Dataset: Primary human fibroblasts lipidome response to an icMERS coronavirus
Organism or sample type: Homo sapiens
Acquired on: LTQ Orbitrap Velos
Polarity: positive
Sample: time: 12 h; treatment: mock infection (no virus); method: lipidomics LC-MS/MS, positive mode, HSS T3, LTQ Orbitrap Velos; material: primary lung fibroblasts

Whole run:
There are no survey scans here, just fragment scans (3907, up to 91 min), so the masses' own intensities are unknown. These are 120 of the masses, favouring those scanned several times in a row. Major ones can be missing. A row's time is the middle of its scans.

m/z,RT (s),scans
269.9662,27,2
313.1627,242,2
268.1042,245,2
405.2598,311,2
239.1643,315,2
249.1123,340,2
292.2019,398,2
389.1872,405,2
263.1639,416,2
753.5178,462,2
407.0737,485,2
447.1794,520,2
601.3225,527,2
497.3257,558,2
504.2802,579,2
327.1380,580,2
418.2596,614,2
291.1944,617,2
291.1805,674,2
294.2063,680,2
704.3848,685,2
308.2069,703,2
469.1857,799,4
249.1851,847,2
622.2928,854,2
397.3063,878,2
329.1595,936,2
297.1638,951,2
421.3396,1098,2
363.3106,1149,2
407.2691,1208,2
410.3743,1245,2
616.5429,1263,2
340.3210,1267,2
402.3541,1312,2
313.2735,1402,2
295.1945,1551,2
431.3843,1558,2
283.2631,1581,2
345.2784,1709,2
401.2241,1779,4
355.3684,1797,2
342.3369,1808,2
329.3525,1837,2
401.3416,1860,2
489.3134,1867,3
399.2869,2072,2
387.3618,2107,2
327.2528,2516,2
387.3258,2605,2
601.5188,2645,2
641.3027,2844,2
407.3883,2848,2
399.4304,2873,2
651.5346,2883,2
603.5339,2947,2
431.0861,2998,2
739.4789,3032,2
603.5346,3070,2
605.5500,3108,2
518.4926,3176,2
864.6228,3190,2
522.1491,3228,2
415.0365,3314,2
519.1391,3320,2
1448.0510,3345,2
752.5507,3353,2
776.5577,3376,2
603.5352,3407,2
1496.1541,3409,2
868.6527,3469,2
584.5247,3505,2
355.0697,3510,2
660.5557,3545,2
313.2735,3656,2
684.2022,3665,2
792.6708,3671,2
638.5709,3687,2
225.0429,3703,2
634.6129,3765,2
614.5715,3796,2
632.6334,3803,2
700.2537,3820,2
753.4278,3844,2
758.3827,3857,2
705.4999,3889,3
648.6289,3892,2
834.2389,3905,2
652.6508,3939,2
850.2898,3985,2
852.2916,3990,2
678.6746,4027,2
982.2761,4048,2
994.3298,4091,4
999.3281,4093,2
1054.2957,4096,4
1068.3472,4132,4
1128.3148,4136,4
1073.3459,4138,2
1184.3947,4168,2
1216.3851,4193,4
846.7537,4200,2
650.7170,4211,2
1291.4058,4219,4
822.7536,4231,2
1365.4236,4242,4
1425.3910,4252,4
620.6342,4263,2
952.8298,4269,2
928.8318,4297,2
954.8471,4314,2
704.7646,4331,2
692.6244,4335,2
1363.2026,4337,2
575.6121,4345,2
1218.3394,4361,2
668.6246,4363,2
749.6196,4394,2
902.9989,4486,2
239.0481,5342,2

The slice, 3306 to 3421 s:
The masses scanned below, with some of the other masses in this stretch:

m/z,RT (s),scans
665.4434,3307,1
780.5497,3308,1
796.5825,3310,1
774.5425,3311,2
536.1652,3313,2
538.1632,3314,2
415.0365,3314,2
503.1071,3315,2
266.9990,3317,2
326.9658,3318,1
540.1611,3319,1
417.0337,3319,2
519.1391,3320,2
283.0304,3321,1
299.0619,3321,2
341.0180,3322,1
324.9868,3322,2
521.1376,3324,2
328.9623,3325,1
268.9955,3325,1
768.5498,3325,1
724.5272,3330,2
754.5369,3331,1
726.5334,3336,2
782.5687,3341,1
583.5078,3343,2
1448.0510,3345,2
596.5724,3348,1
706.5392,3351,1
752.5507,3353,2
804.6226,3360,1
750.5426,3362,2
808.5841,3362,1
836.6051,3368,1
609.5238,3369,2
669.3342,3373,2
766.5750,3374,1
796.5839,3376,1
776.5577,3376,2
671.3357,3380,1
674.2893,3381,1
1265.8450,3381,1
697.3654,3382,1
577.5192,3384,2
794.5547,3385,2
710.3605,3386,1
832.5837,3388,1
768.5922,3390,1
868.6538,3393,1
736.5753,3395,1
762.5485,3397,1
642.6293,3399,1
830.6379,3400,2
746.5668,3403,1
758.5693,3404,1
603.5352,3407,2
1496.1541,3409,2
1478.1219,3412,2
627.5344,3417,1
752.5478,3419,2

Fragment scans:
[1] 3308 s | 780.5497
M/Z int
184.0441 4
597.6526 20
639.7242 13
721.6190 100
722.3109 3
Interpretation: Composition C42H80NNaO8P+; not identified further. This scan alone may not settle the call. Much of the strong signal is not assigned to this ion.

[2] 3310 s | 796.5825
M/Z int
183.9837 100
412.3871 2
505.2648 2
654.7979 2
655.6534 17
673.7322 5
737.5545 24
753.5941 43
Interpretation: Ion formula probably C45H83NO8P+. This scan alone may not settle the call. Much of the strong signal is not assigned to this ion.

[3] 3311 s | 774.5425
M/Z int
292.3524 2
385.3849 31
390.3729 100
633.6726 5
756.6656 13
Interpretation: Composition C45H77NO7P+; not identified further. Confidence 0.98. Likely class: Glycerophospholipids. This scan alone may not settle the call.
Fragment ions: 390.3729 = C26H48NO+

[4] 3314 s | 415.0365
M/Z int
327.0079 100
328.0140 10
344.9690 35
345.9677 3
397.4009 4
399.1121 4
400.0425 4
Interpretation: Likely inorganic or metal-containing ion. This scan alone may not settle the call. Confidence 0.78.

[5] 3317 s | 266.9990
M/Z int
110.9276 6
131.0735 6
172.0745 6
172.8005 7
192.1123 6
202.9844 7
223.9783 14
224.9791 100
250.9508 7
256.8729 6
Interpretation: Likely inorganic or metal-containing ion. Confidence 0.65.

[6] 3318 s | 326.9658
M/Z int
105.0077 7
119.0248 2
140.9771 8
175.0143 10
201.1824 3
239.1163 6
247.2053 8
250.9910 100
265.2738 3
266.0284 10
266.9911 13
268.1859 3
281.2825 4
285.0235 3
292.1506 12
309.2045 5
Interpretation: Likely inorganic or metal-containing ion. This scan alone may not settle the call. Confidence 0.78.

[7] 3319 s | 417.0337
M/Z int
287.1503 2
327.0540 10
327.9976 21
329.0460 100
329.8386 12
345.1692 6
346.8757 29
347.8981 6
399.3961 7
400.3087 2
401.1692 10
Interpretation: Likely inorganic or metal-containing ion. This scan alone may not settle the call. Confidence 0.78.

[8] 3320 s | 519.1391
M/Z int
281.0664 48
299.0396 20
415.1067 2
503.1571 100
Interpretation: Likely siloxane background ion. This scan alone may not settle the call. Confidence 0.93.

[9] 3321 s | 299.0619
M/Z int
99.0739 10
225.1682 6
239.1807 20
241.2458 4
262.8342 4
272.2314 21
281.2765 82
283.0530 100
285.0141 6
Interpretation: Ion formula probably C12H16N2O3PS+. This scan alone may not settle the call. Much of the strong signal is not assigned to this ion.

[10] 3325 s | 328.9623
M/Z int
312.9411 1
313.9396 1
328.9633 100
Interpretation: Likely inorganic or metal-containing ion. This scan alone may not settle the call. Confidence 0.56.

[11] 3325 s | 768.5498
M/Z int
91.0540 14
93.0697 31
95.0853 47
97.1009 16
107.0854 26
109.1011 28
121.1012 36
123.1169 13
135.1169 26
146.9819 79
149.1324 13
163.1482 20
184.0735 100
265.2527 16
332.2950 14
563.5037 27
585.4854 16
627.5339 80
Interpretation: Ion formula probably C43H79NO8P+. Confidence 0.88.
Fragment ions: 91.0540 = C7H7+ | 93.0697 = C7H9+ | 95.0853 = C7H11+ | 97.1009 = C7H13+ | 107.0854 = C8H11+ | 109.1011 = C8H13+ | 121.1012 = C9H13+ | 123.1169 = C9H15+ | 135.1169 = C10H15+ | 149.1324 = C11H17+ | 163.1482 = C12H19+ | 184.0735 = C5H15NO4P+ | 265.2527 = C18H33O+ | 332.2950 = C22H38NO+ | 563.5037 = C36H67O4+ | 585.4854 = C38H65O4+ | 627.5339 = C41H71O4+

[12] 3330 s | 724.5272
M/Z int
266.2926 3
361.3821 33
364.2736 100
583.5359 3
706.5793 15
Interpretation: Composition C41H75NO7P+; not identified further. Confidence 0.98. Likely class: Glycerophospholipids. This scan alone may not settle the call.
Fragment ions: 361.3821 = C26H49+

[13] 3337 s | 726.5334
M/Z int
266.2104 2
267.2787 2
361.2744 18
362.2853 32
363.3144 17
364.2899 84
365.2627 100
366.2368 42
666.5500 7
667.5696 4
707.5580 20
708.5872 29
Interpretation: Ion formula probably C41H75NO7P+. The selected precursor is its M+2 isotope peak.

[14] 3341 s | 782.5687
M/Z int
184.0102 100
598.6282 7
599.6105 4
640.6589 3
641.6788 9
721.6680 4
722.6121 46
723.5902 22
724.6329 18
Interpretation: Ion formula probably C44H81NO8P+.

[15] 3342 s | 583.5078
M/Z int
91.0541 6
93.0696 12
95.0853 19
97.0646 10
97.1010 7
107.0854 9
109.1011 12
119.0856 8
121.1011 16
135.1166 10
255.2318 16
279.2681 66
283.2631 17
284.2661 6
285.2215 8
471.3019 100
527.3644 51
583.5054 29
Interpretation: By mass alone: 135.1166 C10H15+, 121.1011 C9H13+, 119.0856 C9H11+, 109.1011 C8H13+, 107.0854 C8H11+, 97.1010 C7H13+, 95.0853 C7H11+, 93.0696 C7H9+, 91.0541 C7H7+.

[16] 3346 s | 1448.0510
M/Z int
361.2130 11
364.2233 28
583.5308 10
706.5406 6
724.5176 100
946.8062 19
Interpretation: Composition C82H149N2O14P2+; not identified further. This ion alone may not settle the call. Much of the strong signal is not assigned to this ion.

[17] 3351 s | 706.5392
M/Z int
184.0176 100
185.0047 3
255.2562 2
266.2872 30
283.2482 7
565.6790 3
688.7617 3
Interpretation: Ion formula probably C38H77NO8P+. This scan alone may not settle the call.

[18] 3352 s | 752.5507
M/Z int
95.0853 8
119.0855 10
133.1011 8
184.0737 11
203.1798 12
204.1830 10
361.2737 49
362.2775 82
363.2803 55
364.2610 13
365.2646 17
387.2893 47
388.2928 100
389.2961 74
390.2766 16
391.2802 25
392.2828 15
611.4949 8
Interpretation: By mass alone: 133.1011 C10H13+, 119.0855 C9H11+, 95.0853 C7H11+.

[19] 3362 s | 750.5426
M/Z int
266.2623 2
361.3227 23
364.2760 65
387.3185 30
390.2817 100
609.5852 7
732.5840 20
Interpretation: Composition C43H77NO7P+; not identified further. This scan alone may not settle the call.

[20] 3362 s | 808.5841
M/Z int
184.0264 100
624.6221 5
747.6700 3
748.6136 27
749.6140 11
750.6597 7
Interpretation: Ion formula probably C46H83NO8P+. Much of the strong signal is not assigned to this ion.

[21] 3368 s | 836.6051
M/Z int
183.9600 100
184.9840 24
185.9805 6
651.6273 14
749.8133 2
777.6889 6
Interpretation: Ion formula probably C48H85NO8P+. The selected precursor is its M+2 isotope peak.

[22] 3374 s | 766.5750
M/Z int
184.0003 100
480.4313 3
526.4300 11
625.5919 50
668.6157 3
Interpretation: Ion formula probably C44H81NO7P+. Confidence 0.73.
Fragment ions: 184.0003 = C3H7NO6P+ | 625.5919 = C43H77O2+

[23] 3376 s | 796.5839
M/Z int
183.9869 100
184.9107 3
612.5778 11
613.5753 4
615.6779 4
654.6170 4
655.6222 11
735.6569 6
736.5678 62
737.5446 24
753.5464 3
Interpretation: Ion formula probably C45H83NO8P+. This scan alone may not settle the call.

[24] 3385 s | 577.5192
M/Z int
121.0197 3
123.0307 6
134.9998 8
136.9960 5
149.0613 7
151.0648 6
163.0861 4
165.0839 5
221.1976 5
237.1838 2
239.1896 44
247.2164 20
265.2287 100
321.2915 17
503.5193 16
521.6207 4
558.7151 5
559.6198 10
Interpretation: Ion formula probably C37H69O4+. This scan alone may not settle the call. Much of the strong signal is not assigned to this ion.

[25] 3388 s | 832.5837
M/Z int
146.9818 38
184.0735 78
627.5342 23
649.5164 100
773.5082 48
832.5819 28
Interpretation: C46H84NNaO8P+; most likely C46H84NO8P as [M+Na]+. No structure assigned. Confidence 0.96. Likely class: Glycerophospholipids.
Fragment ions: 146.9818 = C2H5NaO4P+ | 773.5082 = C43H75NaO8P+ | 832.5819 = C46H84NNaO8P+ precursor

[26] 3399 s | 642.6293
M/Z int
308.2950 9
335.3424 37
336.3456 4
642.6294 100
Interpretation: C42H80N3O+; most likely C42H80N3O as [M]+. No structure assigned. Confidence 0.92.
Fragment ions: 308.2950 = C20H38NO+ | 335.3424 = C22H43N2+ | 642.6294 = C42H80N3O+ precursor
Ranked candidates for C42H80N3O [M]+: CCCCCCCCC=CCCCCCCCCC1=NCC[N+]1(C)CCNC(=O)CCCCCCCC=CCCCCCCCC: 32% | CCCCCCCCC=CCCCCCCCC(=O)NCC[N+]1(CC)CCN=C1CCCCCCCC=CCCCCCCCC: 23% | something else: 45%

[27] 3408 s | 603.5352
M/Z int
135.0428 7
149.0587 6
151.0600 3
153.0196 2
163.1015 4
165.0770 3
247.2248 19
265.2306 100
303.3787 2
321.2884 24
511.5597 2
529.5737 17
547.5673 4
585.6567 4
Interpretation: Composition C39H71O4+; not identified further. This scan alone may not settle the call. Much of the strong signal is not assigned to this ion.

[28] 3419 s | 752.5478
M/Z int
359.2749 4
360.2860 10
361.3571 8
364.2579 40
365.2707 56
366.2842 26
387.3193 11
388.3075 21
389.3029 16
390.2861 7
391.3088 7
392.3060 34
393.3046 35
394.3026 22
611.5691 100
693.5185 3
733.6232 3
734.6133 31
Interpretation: Ion formula probably C43H77NO7P+. The selected precursor is its M+2 isotope peak. Confidence 0.79.

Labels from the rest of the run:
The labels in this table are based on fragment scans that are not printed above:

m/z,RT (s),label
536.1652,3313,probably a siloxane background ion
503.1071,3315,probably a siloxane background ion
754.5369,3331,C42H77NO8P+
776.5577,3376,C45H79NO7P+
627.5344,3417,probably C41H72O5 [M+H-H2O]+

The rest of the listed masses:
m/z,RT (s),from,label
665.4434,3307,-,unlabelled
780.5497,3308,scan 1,probably C42H80NNaO8P+ (the spectrum may be mixed)
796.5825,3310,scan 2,tentatively C45H83NO8P+ (the spectrum may be mixed)
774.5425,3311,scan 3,probably C45H77NO7P+
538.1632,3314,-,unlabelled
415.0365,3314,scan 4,probably an inorganic or metal-containing ion
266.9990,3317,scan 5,probably an inorganic or metal-containing ion
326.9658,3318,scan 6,probably an inorganic or metal-containing ion
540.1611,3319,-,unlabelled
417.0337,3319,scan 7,probably an inorganic or metal-containing ion
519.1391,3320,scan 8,probably a siloxane background ion
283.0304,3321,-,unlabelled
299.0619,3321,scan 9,tentatively C12H16N2O3PS+ (the spectrum may be mixed)
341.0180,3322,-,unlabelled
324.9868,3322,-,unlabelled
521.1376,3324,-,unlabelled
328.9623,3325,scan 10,probably an inorganic or metal-containing ion
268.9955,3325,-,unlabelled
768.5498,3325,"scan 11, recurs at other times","tentatively C43H79NO8P+ (perhaps background, or a peak's tail)"
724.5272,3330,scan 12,probably C41H75NO7P+
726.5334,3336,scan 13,perhaps an isotope peak of C41H75NO7P+
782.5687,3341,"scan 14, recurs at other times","tentatively C44H81NO8P+ (perhaps background, or a peak's tail)"
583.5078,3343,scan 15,unlabelled
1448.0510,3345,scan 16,probably C82H149N2O14P2+ (the spectrum may be mixed)
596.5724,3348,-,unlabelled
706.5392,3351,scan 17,tentatively C38H77NO8P+
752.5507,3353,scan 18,unlabelled
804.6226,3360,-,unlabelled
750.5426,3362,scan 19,probably C43H77NO7P+
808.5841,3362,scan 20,tentatively C46H83NO8P+ (the spectrum may be mixed)
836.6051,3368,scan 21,perhaps an isotope peak of C48H85NO8P+
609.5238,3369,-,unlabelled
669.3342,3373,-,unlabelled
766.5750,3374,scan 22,tentatively C44H81NO7P+
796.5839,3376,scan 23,tentatively C45H83NO8P+
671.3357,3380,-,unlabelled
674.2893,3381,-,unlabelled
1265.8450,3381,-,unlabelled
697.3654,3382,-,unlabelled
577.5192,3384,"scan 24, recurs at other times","tentatively C37H69O4+ (the spectrum may be mixed) (perhaps background, or a peak's tail)"
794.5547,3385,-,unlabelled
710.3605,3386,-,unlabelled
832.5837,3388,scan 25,probably C46H84NO8P [M+Na]+
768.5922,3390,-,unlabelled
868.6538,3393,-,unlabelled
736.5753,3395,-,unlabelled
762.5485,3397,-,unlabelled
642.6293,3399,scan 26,probably C42H80N3O [M]+
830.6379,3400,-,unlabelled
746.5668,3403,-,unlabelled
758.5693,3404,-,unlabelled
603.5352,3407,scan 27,probably C39H71O4+ (the spectrum may be mixed)
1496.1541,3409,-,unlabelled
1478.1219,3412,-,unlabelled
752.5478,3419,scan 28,perhaps an isotope peak of C43H77NO7P+